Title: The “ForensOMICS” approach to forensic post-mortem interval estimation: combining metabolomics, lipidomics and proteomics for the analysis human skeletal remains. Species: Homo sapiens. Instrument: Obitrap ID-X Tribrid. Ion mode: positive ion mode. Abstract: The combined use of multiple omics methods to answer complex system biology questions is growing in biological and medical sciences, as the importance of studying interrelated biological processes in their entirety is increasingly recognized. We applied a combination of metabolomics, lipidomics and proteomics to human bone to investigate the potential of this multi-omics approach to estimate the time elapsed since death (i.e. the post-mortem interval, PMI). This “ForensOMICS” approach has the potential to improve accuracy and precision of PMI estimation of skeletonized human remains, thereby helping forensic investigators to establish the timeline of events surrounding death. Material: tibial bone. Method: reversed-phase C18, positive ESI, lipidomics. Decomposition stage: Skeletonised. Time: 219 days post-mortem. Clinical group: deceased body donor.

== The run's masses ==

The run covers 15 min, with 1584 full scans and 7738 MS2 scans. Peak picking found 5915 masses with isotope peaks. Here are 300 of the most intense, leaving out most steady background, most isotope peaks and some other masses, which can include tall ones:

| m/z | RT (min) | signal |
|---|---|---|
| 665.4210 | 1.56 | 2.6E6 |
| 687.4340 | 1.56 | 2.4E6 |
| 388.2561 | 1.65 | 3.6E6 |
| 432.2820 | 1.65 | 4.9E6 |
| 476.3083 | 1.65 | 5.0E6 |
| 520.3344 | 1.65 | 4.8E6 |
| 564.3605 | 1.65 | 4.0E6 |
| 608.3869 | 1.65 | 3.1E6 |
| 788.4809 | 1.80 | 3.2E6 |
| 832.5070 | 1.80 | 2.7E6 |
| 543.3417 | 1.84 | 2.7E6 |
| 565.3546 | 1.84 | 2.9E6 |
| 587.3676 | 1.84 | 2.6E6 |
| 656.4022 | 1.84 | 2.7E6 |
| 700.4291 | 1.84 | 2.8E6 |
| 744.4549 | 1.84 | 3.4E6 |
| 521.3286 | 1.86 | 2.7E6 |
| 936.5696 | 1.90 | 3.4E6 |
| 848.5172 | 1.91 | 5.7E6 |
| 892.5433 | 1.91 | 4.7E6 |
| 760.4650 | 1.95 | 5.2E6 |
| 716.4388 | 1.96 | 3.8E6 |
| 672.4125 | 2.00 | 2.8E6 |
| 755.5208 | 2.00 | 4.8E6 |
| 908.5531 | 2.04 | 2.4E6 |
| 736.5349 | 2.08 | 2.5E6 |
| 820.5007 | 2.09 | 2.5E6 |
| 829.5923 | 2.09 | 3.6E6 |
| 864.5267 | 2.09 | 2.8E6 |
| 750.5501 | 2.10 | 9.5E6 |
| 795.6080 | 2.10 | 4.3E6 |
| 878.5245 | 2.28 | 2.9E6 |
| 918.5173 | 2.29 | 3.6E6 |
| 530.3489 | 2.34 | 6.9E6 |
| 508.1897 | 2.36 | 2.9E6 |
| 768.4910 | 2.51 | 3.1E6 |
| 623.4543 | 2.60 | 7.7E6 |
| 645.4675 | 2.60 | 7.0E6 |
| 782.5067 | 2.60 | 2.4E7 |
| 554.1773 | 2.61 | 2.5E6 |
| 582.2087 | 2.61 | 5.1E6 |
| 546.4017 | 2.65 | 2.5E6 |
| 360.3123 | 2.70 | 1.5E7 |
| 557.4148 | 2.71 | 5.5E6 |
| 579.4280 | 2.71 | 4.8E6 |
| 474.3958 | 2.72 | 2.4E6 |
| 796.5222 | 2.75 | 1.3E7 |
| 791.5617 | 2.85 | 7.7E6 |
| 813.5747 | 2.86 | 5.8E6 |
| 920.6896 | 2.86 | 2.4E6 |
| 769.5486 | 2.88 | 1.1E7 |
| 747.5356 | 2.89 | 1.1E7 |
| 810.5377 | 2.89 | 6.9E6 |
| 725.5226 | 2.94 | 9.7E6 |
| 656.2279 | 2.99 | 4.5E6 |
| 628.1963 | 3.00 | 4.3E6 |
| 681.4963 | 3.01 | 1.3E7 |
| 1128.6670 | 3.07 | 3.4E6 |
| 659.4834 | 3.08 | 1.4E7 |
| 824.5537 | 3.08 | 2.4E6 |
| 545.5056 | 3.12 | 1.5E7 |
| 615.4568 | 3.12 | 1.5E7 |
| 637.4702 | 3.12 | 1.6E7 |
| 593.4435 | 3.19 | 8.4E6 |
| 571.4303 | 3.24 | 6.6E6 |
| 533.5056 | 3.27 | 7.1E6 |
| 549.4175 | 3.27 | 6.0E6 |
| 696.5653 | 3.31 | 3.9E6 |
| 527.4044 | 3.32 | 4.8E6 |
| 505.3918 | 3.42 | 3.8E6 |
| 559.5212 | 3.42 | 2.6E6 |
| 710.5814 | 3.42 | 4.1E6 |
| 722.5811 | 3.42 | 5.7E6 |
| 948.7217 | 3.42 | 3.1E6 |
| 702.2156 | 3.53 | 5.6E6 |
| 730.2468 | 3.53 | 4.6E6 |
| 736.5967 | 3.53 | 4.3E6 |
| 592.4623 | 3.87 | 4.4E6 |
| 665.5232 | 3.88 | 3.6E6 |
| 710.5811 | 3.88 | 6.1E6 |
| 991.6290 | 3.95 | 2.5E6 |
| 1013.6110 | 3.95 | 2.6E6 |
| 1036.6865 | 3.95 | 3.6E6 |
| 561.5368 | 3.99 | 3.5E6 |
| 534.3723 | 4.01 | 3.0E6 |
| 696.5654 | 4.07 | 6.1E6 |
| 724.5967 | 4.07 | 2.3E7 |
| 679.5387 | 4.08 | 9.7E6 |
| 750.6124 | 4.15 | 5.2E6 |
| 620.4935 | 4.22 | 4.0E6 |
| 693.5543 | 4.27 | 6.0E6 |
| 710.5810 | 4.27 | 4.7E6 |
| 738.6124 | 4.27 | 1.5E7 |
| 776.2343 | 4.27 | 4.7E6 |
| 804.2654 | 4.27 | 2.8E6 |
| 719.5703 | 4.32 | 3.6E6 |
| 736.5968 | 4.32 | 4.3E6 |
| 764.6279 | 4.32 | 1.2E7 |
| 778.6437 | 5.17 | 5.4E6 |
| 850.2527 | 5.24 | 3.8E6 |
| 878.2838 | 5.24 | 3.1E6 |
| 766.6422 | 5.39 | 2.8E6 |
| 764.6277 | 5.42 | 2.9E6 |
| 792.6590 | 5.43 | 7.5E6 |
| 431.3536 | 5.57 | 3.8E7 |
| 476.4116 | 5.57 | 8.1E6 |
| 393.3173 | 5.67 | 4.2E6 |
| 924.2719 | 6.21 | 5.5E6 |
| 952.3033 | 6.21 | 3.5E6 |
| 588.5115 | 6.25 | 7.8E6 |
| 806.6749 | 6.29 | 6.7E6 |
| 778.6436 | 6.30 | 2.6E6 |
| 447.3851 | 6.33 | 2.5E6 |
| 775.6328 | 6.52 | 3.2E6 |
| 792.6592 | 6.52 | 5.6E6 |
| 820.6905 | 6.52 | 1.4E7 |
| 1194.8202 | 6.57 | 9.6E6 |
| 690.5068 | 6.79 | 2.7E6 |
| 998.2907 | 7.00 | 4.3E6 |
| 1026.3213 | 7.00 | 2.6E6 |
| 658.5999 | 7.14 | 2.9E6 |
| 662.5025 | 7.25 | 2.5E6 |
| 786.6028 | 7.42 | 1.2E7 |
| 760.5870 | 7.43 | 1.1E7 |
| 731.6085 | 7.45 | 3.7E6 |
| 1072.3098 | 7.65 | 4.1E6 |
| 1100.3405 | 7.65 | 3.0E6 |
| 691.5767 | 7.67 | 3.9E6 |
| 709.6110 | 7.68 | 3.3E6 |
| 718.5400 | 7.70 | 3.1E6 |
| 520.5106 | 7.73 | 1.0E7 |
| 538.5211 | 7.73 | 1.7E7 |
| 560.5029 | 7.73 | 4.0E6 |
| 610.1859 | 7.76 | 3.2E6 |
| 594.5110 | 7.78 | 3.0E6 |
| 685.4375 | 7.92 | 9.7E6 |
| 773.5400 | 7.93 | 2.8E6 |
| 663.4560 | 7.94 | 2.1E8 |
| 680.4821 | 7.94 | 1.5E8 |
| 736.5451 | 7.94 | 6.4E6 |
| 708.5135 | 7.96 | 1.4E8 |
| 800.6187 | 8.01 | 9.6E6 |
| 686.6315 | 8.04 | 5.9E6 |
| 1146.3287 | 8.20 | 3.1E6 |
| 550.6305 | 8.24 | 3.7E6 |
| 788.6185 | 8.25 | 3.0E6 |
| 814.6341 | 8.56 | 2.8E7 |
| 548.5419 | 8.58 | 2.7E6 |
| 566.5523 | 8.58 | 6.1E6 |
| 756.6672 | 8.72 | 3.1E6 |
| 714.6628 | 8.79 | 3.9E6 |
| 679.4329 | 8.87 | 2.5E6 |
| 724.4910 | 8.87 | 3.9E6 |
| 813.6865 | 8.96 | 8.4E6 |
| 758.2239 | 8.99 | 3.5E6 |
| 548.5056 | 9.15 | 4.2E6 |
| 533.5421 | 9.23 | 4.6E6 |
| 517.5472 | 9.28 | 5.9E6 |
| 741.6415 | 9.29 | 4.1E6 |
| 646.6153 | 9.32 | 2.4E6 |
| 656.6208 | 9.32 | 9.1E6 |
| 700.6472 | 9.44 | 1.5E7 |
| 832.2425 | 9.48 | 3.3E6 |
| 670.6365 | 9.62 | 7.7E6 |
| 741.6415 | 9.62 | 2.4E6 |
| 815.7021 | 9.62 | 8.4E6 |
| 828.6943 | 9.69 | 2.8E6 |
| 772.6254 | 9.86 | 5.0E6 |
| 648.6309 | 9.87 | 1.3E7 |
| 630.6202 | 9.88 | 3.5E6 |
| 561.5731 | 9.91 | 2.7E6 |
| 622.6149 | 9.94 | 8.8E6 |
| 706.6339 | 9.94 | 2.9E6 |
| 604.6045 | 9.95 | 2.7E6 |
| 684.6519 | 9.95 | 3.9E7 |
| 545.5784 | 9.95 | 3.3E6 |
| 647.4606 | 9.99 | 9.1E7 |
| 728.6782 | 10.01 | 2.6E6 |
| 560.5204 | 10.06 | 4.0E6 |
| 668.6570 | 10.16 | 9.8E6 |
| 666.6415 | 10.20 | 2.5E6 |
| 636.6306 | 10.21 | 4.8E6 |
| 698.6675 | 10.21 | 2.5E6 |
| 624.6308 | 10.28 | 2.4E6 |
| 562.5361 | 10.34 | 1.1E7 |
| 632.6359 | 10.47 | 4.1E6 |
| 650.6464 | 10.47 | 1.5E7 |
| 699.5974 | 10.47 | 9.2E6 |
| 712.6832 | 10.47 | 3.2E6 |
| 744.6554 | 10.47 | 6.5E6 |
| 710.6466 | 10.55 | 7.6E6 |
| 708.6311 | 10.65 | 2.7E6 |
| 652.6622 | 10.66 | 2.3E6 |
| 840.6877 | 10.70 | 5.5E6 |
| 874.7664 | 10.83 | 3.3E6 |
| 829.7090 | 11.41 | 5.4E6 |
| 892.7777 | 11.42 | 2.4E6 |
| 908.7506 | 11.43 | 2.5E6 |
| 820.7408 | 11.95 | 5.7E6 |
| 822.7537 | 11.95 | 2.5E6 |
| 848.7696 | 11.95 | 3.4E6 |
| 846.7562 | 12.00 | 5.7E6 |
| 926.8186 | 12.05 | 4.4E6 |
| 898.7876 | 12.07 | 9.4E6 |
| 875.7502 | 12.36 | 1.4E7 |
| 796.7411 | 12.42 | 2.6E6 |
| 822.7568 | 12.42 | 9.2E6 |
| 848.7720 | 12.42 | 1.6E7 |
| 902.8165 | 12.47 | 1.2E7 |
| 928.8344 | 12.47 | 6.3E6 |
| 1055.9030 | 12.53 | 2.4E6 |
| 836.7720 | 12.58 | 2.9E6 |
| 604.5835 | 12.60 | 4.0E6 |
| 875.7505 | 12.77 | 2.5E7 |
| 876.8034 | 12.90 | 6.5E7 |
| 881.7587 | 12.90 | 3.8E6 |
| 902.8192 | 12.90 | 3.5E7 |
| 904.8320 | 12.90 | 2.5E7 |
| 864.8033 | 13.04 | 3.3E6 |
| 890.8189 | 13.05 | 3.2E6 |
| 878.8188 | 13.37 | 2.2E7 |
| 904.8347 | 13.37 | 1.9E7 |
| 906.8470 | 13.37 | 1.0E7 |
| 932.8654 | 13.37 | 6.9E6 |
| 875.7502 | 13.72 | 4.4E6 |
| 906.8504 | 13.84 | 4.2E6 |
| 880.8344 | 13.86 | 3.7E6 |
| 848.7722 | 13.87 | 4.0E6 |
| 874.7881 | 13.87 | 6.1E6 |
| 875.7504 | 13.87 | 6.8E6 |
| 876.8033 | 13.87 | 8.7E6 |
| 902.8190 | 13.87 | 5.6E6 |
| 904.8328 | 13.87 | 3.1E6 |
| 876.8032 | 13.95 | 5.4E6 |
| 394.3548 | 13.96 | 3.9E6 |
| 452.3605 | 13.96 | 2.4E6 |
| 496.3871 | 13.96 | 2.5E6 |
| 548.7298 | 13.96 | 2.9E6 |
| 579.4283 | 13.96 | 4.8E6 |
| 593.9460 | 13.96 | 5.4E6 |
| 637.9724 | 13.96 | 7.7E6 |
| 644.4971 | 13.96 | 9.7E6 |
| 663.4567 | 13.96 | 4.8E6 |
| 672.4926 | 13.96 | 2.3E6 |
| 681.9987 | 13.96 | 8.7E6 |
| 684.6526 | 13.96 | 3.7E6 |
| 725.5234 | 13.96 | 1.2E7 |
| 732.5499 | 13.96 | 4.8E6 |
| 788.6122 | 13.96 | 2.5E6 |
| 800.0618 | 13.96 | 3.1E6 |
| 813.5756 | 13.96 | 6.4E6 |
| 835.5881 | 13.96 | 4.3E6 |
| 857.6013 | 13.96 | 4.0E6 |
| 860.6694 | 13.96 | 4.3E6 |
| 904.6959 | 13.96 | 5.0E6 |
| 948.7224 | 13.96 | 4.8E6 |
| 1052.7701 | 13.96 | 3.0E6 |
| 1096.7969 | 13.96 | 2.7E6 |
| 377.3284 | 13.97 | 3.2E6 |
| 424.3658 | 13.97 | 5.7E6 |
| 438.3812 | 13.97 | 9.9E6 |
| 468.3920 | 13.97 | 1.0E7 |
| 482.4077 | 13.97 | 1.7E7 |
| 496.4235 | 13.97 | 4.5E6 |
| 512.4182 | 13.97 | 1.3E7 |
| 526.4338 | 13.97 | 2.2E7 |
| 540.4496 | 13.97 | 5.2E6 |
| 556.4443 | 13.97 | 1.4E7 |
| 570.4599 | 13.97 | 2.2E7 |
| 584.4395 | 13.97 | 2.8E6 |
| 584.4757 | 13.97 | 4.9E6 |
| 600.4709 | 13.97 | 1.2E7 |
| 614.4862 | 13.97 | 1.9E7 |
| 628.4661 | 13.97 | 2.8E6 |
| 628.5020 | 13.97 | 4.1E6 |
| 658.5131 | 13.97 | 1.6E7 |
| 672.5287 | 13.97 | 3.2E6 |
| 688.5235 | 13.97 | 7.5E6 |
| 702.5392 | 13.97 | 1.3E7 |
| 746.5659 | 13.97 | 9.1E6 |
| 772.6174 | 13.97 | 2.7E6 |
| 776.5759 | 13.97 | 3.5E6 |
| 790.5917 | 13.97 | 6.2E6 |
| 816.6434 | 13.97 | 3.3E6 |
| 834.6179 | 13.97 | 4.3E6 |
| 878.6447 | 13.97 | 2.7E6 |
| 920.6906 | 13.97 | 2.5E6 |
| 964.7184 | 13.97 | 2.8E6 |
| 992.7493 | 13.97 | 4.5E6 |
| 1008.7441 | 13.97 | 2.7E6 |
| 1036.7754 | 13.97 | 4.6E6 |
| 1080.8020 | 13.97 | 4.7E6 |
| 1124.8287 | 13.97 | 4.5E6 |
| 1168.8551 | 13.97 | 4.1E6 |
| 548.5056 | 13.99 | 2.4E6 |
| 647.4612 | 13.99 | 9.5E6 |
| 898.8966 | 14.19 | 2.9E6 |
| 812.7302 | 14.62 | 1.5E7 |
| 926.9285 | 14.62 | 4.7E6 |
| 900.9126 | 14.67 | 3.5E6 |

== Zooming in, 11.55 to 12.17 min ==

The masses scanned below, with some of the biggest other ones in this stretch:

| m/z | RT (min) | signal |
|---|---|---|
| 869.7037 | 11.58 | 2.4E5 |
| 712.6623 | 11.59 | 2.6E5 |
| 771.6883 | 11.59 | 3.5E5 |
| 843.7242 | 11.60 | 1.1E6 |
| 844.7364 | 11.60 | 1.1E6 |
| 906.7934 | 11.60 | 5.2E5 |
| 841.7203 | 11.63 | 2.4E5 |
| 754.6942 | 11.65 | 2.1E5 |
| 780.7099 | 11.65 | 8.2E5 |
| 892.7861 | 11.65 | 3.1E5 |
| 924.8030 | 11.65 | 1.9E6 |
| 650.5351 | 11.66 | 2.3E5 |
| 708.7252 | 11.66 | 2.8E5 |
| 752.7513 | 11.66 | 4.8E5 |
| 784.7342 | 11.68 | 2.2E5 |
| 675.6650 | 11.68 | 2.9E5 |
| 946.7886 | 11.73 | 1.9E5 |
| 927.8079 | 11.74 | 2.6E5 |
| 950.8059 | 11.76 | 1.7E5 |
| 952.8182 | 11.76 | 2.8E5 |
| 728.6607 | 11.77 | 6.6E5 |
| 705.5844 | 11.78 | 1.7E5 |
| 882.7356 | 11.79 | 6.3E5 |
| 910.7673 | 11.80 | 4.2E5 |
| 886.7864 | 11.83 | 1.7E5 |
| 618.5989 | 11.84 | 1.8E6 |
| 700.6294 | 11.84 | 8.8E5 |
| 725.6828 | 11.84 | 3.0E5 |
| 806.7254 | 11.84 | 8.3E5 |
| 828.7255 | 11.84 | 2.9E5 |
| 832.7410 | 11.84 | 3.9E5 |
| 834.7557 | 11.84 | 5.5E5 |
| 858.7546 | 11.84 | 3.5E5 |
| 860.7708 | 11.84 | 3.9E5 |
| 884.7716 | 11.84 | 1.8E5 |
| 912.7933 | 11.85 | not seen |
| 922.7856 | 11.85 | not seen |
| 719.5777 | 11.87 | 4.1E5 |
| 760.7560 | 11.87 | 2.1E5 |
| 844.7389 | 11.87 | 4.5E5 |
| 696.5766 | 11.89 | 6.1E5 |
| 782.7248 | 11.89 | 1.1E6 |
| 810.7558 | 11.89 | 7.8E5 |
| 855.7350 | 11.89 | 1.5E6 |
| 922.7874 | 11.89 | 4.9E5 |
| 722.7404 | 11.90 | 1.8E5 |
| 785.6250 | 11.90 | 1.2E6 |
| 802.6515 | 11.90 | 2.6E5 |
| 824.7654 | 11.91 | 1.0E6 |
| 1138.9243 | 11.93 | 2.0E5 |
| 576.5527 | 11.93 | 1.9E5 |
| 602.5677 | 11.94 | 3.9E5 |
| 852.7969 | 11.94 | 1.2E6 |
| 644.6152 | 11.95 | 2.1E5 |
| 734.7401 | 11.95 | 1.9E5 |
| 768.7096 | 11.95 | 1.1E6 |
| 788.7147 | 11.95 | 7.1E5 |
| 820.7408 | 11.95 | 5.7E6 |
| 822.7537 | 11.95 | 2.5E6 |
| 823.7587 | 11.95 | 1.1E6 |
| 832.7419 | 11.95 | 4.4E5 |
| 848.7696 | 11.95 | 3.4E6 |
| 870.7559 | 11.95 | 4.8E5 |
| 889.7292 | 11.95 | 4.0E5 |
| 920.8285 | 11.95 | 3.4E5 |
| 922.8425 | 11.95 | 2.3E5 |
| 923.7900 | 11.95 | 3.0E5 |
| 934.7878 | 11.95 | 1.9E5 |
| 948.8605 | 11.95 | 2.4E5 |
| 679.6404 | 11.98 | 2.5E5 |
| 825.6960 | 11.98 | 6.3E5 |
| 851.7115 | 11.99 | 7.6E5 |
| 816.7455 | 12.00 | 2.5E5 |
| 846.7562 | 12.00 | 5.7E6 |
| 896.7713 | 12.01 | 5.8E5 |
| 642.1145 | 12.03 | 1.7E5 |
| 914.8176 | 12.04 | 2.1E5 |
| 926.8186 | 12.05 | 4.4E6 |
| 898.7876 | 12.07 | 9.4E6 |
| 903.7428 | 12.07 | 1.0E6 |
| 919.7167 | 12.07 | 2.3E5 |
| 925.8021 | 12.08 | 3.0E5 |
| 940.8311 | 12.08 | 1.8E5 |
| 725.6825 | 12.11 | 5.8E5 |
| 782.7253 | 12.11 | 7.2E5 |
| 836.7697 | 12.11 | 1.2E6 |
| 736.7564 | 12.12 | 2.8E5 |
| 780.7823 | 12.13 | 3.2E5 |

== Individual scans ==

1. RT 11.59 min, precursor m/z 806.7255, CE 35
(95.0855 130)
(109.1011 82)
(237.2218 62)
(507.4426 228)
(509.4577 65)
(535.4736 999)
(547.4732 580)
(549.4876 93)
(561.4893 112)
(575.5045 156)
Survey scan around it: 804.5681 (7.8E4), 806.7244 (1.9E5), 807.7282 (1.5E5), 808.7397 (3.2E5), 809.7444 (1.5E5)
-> Level 3: TG 47:2 | C50H92O6 | [M+NH4]+.
Assigned peaks: 95.0855 C7H11+; 109.1011 C8H13+; 237.2218 C16H29O+; 507.4426 C32H59O4+; 509.4577 C32H61O4+; 535.4736 C34H63O4+; 547.4732 C35H63O4+; 549.4876 C35H65O4+; 561.4893 C36H65O4+; 575.5045 C37H67O4+

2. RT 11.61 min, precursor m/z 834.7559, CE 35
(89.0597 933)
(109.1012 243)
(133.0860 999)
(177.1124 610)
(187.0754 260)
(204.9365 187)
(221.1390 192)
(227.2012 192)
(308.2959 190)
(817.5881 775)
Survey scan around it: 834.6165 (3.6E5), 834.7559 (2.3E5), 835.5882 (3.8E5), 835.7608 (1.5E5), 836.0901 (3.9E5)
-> Tentative composition C52H100NO6+. The spectrum may be mixed.
Assigned peaks: 109.1012 C8H13+; 187.0754 C12H11O2+; 227.2012 C14H27O2+; 308.2959 C20H38NO+

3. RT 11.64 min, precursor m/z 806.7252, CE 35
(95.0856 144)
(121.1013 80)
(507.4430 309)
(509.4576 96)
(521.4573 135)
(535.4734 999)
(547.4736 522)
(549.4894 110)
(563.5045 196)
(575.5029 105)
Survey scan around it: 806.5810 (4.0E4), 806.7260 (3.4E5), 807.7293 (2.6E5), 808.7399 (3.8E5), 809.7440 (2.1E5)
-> [M+NH4]+ of TG 47:2, C50H92O6 (rule-based lipid annotation).
Assigned peaks: 95.0856 C7H11+; 121.1013 C9H13+; 507.4430 C32H59O4+; 509.4576 C32H61O4+; 521.4573 C33H61O4+; 535.4734 C34H63O4+; 547.4736 C35H63O4+; 549.4894 C35H65O4+; 563.5045 C36H67O4+; 575.5029 C37H67O4+

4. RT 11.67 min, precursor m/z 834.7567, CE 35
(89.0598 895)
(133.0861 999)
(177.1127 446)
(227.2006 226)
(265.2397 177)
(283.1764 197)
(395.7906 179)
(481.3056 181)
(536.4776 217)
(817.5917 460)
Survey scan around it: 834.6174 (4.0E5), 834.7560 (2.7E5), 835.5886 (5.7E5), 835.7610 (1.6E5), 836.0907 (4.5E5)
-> Tentative composition C52H100NO6+. The spectrum may be mixed.
Assigned peaks: 227.2006 C14H27O2+

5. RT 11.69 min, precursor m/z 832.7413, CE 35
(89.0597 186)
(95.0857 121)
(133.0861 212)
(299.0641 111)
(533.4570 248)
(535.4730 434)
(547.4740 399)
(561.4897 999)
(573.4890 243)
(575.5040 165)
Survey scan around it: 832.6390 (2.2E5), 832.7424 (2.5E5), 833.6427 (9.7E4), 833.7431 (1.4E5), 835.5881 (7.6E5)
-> Lipid: TG 49:3 (C52H94O6, [M+NH4]+).
Assigned peaks: 95.0857 C7H11+; 533.4570 C34H61O4+; 535.4730 C34H63O4+; 547.4740 C35H63O4+; 561.4897 C36H65O4+; 573.4890 C37H65O4+; 575.5040 C37H67O4+

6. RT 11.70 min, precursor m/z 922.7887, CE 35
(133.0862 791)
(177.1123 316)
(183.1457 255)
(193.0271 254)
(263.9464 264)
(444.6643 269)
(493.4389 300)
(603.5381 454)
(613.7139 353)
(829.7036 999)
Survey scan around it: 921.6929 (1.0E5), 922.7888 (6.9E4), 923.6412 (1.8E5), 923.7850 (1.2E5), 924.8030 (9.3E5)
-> No confident match or formula.

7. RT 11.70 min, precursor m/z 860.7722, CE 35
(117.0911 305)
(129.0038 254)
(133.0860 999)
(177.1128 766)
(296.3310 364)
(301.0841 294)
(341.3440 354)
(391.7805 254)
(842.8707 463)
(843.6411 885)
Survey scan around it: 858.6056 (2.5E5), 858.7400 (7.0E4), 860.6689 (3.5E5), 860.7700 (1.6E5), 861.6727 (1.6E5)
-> Tentative composition C54H102NO6+. The spectrum may be mixed.

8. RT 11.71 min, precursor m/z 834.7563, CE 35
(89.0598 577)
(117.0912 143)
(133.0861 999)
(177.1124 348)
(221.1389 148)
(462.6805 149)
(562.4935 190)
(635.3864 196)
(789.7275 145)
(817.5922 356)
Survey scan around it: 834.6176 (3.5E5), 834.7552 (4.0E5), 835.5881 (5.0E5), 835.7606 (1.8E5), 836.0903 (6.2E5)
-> Tentative composition C52H100NO6+.
Assigned peaks: 117.0912 C6H13O2+

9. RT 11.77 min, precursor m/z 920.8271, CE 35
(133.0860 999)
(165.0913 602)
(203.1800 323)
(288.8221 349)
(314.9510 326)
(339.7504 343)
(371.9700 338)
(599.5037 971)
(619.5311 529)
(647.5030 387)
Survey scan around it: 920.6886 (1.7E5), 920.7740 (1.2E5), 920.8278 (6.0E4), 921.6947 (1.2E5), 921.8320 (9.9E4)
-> By mass alone: 165.0913 C10H13O2+. The spectrum may be mixed.

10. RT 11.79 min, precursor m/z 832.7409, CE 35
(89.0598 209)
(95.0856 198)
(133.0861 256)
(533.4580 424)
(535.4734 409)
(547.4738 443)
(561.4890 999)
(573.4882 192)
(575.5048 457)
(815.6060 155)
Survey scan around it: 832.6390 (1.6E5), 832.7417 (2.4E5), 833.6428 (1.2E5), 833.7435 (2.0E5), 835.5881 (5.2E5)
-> Level 3: TG 49:3 | C52H94O6 | [M+NH4]+.
Assigned peaks: 95.0856 C7H11+; 533.4580 C34H61O4+; 535.4734 C34H63O4+; 547.4738 C35H63O4+; 561.4890 C36H65O4+; 573.4882 C37H65O4+; 575.5048 C37H67O4+

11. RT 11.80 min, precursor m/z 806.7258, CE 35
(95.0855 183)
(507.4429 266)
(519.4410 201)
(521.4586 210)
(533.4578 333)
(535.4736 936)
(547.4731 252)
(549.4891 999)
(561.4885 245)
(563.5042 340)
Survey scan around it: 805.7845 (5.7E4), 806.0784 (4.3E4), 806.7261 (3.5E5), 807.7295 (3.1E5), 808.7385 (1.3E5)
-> Level 3: TG 47:2 | C50H92O6 | [M+NH4]+.
Assigned peaks: 95.0855 C7H11+; 507.4429 C32H59O4+; 519.4410 C33H59O4+; 521.4586 C33H61O4+; 533.4578 C34H61O4+; 535.4736 C34H63O4+; 547.4731 C35H63O4+; 549.4891 C35H65O4+; 561.4885 C36H65O4+; 563.5042 C36H67O4+

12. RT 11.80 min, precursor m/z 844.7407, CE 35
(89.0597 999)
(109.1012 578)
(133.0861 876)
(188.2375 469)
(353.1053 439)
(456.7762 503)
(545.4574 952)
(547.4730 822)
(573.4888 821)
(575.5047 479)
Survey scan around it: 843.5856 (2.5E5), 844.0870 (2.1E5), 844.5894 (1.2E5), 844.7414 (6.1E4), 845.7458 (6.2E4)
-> The ion is C53H98NO6+. Likely class: Glycerolipids.
Assigned peaks: 109.1012 C8H13+; 545.4574 C35H61O4+; 547.4730 C35H63O4+; 573.4888 C37H65O4+; 575.5047 C37H67O4+

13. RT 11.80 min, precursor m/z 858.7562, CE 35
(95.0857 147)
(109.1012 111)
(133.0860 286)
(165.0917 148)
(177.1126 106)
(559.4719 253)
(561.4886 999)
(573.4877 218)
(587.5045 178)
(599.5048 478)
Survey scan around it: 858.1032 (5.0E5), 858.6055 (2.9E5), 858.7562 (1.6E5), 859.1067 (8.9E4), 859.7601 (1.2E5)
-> Ion C54H100NO6+, likely [M+NH4]+ of C54H96O6; structure open. Likely class: Glycerolipids. This scan alone may not settle the call. The spectrum may be mixed.
Assigned peaks: 95.0857 C7H11+; 109.1012 C8H13+; 165.0917 C10H13O2+; 559.4719 C36H63O4+; 561.4886 C36H65O4+; 573.4877 C37H65O4+; 587.5045 C38H67O4+; 599.5048 C39H67O4+

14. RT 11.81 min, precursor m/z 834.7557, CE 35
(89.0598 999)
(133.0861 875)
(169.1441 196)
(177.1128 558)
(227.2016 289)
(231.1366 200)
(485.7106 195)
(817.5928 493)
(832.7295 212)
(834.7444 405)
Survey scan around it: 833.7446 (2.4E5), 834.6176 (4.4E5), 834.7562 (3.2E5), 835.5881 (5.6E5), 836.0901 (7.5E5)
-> Ion C52H100NO6+, likely [M+NH4]+ of C52H96O6; structure open. This scan alone may not settle the call. The spectrum may be mixed.
Assigned peaks: 227.2016 C14H27O2+

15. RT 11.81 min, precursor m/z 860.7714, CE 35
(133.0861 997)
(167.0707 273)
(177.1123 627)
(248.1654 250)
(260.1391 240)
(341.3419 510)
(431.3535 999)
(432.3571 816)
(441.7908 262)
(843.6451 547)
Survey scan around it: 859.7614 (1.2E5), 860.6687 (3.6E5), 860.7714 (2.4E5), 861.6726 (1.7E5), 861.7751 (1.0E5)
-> The ion is C54H102NO6+. This scan alone may not settle the call. The spectrum may be mixed.
Assigned peaks: 167.0707 C9H11O3+; 248.1654 C15H22NO2+; 341.3419 C22H45O2+; 431.3535 C28H47O3+

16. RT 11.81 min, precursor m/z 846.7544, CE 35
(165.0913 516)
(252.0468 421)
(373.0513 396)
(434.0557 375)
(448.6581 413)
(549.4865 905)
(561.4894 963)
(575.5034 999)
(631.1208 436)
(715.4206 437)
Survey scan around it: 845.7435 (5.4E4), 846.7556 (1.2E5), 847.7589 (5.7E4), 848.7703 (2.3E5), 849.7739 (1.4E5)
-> triacylglycerol; TG 50:3; C53H96O6; [M+NH4]+.
Assigned peaks: 165.0913 C10H13O2+; 549.4865 C35H65O4+; 561.4894 C36H65O4+; 575.5034 C37H67O4+

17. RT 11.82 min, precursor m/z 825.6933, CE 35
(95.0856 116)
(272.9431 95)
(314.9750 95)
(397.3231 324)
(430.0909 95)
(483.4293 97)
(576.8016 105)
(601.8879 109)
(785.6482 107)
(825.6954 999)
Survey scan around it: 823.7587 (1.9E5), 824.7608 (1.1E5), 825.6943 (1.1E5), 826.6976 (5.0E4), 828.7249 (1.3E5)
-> Tentative composition C51H94NaO6+. This scan alone may not settle the call.

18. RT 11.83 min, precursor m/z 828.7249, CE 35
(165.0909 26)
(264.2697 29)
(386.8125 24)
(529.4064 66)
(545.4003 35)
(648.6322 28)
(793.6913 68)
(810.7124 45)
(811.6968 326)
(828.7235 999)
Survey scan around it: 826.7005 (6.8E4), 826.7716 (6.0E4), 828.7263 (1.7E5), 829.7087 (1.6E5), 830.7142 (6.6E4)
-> Mass differences fit NH3 to 811.6968, H2O to 810.7124.

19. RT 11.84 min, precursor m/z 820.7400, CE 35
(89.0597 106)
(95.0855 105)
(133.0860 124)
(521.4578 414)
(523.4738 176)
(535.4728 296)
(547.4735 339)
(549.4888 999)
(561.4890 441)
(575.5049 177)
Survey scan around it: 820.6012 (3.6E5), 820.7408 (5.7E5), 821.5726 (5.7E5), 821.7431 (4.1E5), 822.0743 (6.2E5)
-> Level 3: TG 48:2 | C51H94O6 | [M+NH4]+. Sum composition; the individual chains are not resolved.
Assigned peaks: 95.0855 C7H11+; 521.4578 C33H61O4+; 523.4738 C33H63O4+; 535.4728 C34H63O4+; 547.4735 C35H63O4+; 549.4888 C35H65O4+; 561.4890 C36H65O4+; 575.5049 C37H67O4+

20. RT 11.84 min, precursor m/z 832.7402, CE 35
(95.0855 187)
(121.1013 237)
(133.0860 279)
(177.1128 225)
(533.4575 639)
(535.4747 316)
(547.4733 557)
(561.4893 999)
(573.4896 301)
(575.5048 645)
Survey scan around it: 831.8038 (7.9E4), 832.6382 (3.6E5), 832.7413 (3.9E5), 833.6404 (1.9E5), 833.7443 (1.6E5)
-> Level 3: TG 49:3 | C52H94O6 | [M+NH4]+.
Assigned peaks: 95.0855 C7H11+; 121.1013 C9H13+; 533.4575 C34H61O4+; 535.4747 C34H63O4+; 547.4733 C35H63O4+; 561.4893 C36H65O4+; 573.4896 C37H65O4+; 575.5048 C37H67O4+

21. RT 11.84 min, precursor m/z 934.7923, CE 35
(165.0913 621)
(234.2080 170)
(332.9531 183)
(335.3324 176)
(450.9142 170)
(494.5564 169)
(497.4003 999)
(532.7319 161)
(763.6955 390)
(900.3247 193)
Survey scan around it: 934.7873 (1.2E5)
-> Tentative composition C60H104NO6+. This scan alone may not settle the call.

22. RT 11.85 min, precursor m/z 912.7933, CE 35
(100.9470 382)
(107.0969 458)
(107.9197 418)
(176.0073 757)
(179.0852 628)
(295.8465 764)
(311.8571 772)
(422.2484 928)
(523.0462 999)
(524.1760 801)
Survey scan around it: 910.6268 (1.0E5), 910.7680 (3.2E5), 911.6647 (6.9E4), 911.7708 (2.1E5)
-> Tentative composition C58H104NO6+. What was isolated is the M+2 isotope of that ion.

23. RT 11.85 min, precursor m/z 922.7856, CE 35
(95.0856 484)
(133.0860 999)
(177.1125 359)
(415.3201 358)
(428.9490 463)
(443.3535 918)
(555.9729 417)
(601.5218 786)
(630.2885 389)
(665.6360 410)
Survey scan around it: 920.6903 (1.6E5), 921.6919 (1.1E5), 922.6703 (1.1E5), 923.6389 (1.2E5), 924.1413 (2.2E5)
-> Tentative composition C59H104NO6+.
Assigned peaks: 95.0856 C7H11+; 415.3201 C27H43O3+; 443.3535 C29H47O3+

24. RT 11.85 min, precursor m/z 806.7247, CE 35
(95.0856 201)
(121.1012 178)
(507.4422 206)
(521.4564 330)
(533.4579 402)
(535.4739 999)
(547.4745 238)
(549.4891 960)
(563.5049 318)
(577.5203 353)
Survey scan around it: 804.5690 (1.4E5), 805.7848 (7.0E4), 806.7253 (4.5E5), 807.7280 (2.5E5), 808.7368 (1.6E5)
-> triacylglycerol; TG 47:2; C50H92O6; [M+NH4]+.
Assigned peaks: 95.0856 C7H11+; 121.1012 C9H13+; 507.4422 C32H59O4+; 521.4564 C33H61O4+; 533.4579 C34H61O4+; 535.4739 C34H63O4+; 547.4745 C35H63O4+; 549.4891 C35H65O4+; 563.5049 C36H67O4+; 577.5203 C37H69O4+

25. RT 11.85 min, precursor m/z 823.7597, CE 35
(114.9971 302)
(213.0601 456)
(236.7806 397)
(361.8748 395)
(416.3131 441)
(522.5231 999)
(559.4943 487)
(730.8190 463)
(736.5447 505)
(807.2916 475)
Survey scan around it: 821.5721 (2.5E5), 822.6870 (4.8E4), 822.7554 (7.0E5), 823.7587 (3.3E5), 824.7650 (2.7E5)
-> Tentative composition C51H100NO6+. What was isolated is the M+1 isotope of that ion.

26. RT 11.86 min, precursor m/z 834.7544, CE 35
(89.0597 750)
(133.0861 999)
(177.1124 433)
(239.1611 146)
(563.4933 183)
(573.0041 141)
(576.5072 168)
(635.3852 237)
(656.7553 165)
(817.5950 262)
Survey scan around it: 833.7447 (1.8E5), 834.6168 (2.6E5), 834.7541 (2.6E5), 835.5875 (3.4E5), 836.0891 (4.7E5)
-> Ion C52H100NO6+, likely [M+NH4]+ of C52H96O6; structure open. Likely class: Glycerolipids. This scan alone may not settle the call.
Assigned peaks: 563.4933 C35H65NO4+•

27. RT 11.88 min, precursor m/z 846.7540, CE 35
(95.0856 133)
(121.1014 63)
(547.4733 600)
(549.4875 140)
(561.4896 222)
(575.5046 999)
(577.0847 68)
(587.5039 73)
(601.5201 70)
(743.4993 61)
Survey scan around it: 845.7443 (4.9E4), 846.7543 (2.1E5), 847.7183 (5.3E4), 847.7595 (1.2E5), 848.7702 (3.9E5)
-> Ion C53H100NO6+, likely [M+NH4]+ of C53H96O6; structure open. Likely class: Glycerolipids.
Assigned peaks: 95.0856 C7H11+; 121.1014 C9H13+; 547.4733 C35H63O4+; 549.4875 C35H65O4+; 561.4896 C36H65O4+; 575.5046 C37H67O4+; 587.5039 C38H67O4+; 601.5201 C39H69O4+

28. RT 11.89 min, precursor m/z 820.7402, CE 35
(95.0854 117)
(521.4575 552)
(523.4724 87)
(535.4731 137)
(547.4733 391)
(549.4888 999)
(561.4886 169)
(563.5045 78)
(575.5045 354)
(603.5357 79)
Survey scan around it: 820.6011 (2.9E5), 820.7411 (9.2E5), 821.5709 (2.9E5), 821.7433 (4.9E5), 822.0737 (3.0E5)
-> triacylglycerol; TG 48:2; C51H94O6; [M+NH4]+.
Assigned peaks: 95.0854 C7H11+; 521.4575 C33H61O4+; 523.4724 C33H63O4+; 535.4731 C34H63O4+; 547.4733 C35H63O4+; 549.4888 C35H65O4+; 561.4886 C36H65O4+; 563.5045 C36H67O4+; 575.5045 C37H67O4+; 603.5357 C39H71O4+

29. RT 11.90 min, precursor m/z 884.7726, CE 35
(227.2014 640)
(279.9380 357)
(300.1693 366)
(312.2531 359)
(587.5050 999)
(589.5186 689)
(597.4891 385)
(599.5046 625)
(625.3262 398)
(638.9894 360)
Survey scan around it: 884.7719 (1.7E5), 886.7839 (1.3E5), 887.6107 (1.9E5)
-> The ion is C56H102NO6+. Likely class: Glycerolipids.
Assigned peaks: 227.2014 C14H27O2+; 312.2531 C18H34NO3+; 587.5050 C38H67O4+; 589.5186 C38H69O4+; 597.4891 C39H65O4+; 599.5046 C39H67O4+

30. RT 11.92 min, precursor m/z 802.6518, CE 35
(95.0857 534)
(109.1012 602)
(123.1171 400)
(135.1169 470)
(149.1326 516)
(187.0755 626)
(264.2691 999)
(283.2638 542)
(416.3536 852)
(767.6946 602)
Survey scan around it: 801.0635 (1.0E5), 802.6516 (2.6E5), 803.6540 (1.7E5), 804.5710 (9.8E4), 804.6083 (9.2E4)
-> Tentative composition C56H84NO2+.
Assigned peaks: 95.0857 C7H11+; 109.1012 C8H13+; 123.1171 C9H15+; 135.1169 C10H15+; 149.1326 C11H17+; 187.0755 C12H11O2+; 264.2691 C18H34N+; 283.2638 C18H35O2+; 416.3536 C27H46NO2+

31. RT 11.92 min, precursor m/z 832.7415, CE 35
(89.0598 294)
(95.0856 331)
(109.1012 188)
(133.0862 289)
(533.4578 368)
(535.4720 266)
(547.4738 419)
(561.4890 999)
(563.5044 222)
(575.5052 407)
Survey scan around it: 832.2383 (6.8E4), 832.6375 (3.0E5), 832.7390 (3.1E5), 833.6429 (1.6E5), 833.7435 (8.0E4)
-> Tentative composition C52H98NO6+.
Assigned peaks: 95.0856 C7H11+; 109.1012 C8H13+; 533.4578 C34H61O4+; 535.4720 C34H63O4+; 547.4738 C35H63O4+; 561.4890 C36H65O4+; 563.5044 C36H67O4+; 575.5052 C37H67O4+

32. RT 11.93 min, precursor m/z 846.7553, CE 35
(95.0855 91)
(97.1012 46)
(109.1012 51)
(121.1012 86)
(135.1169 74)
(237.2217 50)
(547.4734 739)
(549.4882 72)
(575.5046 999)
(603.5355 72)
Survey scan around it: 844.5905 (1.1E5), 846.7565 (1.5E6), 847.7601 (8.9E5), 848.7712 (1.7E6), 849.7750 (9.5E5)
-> triacylglycerol; TG 50:3; C53H96O6; [M+NH4]+.
Assigned peaks: 95.0855 C7H11+; 97.1012 C7H13+; 109.1012 C8H13+; 121.1012 C9H13+; 135.1169 C10H15+; 237.2217 C16H29O+; 547.4734 C35H63O4+; 549.4882 C35H65O4+; 575.5046 C37H67O4+; 603.5355 C39H71O4+

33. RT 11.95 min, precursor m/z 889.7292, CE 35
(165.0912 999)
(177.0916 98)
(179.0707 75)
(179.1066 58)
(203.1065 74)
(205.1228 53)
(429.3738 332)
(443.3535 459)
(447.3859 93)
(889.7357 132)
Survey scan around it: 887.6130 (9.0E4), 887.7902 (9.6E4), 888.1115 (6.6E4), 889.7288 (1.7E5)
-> Tentative composition C56H98NaO6+.
Assigned peaks: 165.0912 C10H13O2+; 177.0916 C11H13O2+; 179.0707 C10H11O3+; 179.1066 C11H15O2+; 203.1065 C13H15O2+; 205.1228 C13H17O2+; 429.3738 C29H49O2+; 443.3535 C29H47O3+; 889.7357 precursor

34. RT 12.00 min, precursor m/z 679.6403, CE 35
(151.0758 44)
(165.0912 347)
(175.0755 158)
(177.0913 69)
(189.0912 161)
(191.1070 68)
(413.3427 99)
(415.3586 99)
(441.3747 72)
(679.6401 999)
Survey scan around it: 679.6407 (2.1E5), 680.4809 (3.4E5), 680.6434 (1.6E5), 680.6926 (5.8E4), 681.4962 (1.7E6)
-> Formula only (level 4): ion C47H83O2+; adduct uncertain.
Assigned peaks: 151.0758 C9H11O2+; 165.0912 C10H13O2+; 175.0755 C11H11O2+; 177.0913 C11H13O2+; 189.0912 C12H13O2+; 191.1070 C12H15O2+; 413.3427 C28H45O2+; 415.3586 C28H47O2+; 441.3747 C30H49O2+; 679.6401 precursor

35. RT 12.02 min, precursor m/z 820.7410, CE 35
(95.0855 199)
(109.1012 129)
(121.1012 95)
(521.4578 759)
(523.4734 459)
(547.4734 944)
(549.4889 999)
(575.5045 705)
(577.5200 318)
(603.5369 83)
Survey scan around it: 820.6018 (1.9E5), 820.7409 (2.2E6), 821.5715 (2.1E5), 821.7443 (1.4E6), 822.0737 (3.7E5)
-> [M+NH4]+ of TG 48:2, C51H94O6 (rule-based lipid annotation). Sum composition; the individual chains are not resolved.
Assigned peaks: 95.0855 C7H11+; 109.1012 C8H13+; 121.1012 C9H13+; 521.4578 C33H61O4+; 523.4734 C33H63O4+; 547.4734 C35H63O4+; 549.4889 C35H65O4+; 575.5045 C37H67O4+; 577.5200 C37H69O4+; 603.5369 C39H71O4+

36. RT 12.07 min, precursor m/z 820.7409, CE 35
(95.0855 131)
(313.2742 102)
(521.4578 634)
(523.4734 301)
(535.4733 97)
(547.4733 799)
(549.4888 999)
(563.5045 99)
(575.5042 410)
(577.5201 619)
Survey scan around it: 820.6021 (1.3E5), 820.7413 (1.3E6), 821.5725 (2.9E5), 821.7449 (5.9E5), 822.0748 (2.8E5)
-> triacylglycerol; TG 48:2; C51H94O6; [M+NH4]+.
Assigned peaks: 95.0855 C7H11+; 313.2742 C19H37O3+; 521.4578 C33H61O4+; 523.4734 C33H63O4+; 535.4733 C34H63O4+; 547.4733 C35H63O4+; 549.4888 C35H65O4+; 563.5045 C36H67O4+; 575.5042 C37H67O4+; 577.5201 C37H69O4+

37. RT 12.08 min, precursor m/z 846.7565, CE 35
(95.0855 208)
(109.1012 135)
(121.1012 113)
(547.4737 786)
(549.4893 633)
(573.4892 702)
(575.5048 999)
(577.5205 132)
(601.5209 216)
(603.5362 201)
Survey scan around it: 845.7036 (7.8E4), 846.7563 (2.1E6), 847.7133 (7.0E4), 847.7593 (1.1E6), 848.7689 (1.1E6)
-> Lipid: TG 50:3 (C53H96O6, [M+NH4]+).
Assigned peaks: 95.0855 C7H11+; 109.1012 C8H13+; 121.1012 C9H13+; 547.4737 C35H63O4+; 549.4893 C35H65O4+; 573.4892 C37H65O4+; 575.5048 C37H67O4+; 577.5205 C37H69O4+; 601.5209 C39H69O4+; 603.5362 C39H71O4+

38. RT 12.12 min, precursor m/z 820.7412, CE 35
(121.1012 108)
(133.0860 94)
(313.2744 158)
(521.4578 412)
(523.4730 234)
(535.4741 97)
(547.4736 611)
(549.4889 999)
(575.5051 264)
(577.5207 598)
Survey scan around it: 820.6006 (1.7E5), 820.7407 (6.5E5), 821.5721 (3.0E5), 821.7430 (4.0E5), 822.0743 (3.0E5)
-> [M+NH4]+ of TG 48:2, C51H94O6 (rule-based lipid annotation).
Assigned peaks: 121.1012 C9H13+; 313.2744 C19H37O3+; 521.4578 C33H61O4+; 523.4730 C33H63O4+; 535.4741 C34H63O4+; 547.4736 C35H63O4+; 549.4889 C35H65O4+; 575.5051 C37H67O4+; 577.5207 C37H69O4+

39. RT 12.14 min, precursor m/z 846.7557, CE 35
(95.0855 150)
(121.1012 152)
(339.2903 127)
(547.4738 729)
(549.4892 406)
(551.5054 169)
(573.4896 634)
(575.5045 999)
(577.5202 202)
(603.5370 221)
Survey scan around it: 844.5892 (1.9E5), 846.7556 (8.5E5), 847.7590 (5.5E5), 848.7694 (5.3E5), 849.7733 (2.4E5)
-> [M+NH4]+ of TG 50:3, C53H96O6 (rule-based lipid annotation). Only the total of carbons and double bonds is known.
Assigned peaks: 95.0855 C7H11+; 121.1012 C9H13+; 339.2903 C21H39O3+; 547.4738 C35H63O4+; 549.4892 C35H65O4+; 551.5054 C35H67O4+; 573.4896 C37H65O4+; 575.5045 C37H67O4+; 577.5202 C37H69O4+; 603.5370 C39H71O4+

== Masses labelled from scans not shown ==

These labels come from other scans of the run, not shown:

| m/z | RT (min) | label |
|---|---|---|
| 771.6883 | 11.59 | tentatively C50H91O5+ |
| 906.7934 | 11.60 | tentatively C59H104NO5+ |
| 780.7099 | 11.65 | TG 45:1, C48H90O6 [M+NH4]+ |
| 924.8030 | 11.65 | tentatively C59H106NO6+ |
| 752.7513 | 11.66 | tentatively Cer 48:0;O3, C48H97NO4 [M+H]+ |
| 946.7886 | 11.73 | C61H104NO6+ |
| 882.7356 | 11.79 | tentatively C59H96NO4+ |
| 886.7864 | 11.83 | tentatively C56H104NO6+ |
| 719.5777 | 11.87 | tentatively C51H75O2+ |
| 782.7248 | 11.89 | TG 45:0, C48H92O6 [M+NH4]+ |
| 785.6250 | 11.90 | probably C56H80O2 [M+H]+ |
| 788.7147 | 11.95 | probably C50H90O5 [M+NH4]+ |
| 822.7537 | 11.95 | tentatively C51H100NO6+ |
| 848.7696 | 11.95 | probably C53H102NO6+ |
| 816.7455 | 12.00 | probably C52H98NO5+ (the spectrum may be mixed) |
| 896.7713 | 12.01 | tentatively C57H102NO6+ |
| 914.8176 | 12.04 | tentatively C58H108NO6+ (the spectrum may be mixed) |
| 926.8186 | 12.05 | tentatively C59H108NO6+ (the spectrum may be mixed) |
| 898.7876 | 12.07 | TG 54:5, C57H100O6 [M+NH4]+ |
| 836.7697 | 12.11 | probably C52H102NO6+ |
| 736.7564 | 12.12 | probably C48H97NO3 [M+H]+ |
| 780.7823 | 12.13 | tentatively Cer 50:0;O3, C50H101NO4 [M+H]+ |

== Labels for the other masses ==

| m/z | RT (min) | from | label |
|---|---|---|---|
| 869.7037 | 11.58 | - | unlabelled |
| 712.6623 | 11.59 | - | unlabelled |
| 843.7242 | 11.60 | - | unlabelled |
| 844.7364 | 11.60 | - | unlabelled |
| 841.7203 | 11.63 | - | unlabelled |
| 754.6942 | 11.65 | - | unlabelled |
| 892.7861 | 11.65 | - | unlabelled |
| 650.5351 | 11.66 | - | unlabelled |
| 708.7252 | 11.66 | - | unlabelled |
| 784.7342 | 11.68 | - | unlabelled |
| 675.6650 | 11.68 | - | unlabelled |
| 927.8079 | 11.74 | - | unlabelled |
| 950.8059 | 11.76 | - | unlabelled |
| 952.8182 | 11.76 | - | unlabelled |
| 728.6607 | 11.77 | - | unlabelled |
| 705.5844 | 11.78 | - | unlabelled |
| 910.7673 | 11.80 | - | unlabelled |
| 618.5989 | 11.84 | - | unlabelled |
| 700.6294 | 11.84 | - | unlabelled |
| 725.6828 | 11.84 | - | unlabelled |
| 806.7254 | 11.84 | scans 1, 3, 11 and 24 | TG 47:2, C50H92O6 [M+NH4]+ |
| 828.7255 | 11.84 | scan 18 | unlabelled |
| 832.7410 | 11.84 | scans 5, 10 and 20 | TG 49:3, C52H94O6 [M+NH4]+ |
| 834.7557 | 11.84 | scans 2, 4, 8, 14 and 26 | probably C52H96O6 [M+NH4]+ (the spectrum may be mixed) |
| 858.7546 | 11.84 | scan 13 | probably C54H96O6 [M+NH4]+ (the spectrum may be mixed) |
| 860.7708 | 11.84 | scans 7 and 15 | tentatively C54H102NO6+ (the spectrum may be mixed) |
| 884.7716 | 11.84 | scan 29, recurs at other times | C56H102NO6+ (perhaps background, or a peak's tail) |
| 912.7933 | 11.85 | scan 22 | perhaps an isotope peak of C58H104NO6+ (not in the survey scan, so doubtful) |
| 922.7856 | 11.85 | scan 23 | tentatively C59H104NO6+ (not in the survey scan, so doubtful) |
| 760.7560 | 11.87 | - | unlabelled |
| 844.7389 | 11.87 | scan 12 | C53H98NO6+ |
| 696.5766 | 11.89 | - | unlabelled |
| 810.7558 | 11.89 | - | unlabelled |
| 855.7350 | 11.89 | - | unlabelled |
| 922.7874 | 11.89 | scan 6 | unlabelled |
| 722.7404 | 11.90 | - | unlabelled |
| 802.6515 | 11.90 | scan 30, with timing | probably [M+NH4]+ of the molecule that gives 785.6250 (C56H80O2) |
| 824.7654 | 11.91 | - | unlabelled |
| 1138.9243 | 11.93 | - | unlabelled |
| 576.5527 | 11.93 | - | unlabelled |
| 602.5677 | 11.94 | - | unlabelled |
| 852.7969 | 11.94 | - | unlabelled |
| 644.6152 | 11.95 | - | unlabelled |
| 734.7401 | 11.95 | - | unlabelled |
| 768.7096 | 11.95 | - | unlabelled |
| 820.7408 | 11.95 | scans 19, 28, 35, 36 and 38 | TG 48:2, C51H94O6 [M+NH4]+ |
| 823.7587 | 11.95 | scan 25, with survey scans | probably an isotope peak of 822.7537 |
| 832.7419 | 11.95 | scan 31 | tentatively C52H98NO6+ |
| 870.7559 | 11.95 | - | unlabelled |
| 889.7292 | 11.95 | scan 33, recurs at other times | tentatively C56H98NaO6+ (perhaps background, or a peak's tail) |
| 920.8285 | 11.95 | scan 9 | unlabelled |
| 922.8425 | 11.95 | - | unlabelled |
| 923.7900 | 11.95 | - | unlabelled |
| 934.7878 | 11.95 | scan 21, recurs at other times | tentatively C60H104NO6+ (perhaps background, or a peak's tail) |
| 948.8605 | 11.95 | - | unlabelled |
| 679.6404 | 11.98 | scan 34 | C47H83O2+ |
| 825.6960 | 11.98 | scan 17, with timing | probably [M+Na]+ of the molecule that gives 820.7408 (TG 48:2) |
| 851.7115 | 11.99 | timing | probably [M+Na]+ of the molecule that gives 846.7562 (TG 50:3) |
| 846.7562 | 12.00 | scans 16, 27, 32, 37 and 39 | TG 50:3, C53H96O6 [M+NH4]+ |
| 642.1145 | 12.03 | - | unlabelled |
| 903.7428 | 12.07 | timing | probably [M+Na]+ of the molecule that gives 898.7876 (TG 54:5) |
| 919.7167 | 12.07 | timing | probably [M+K]+ of the molecule that gives 898.7876 (TG 54:5) |
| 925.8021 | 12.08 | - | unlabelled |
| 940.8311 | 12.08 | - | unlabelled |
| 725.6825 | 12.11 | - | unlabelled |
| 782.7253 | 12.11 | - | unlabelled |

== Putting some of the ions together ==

- At 11.90 min, 2 masses probably come from one molecule, C56H80O2: 785.6250 [M+H]+ and 802.6515 [M+NH4]+.
- At 11.95 min, 2 masses probably come from one molecule, TG 48:2 (C51H94O6): 820.7408 [M+NH4]+ and 825.6960 [M+Na]+.
- At 12.00 min, 2 masses probably come from one molecule, TG 50:3 (C53H96O6): 846.7562 [M+NH4]+ and 851.7115 [M+Na]+.
- At 12.07 min, 3 masses probably come from one molecule, TG 54:5 (C57H100O6): 898.7876 [M+NH4]+, 903.7428 [M+Na]+ and 919.7167 [M+K]+.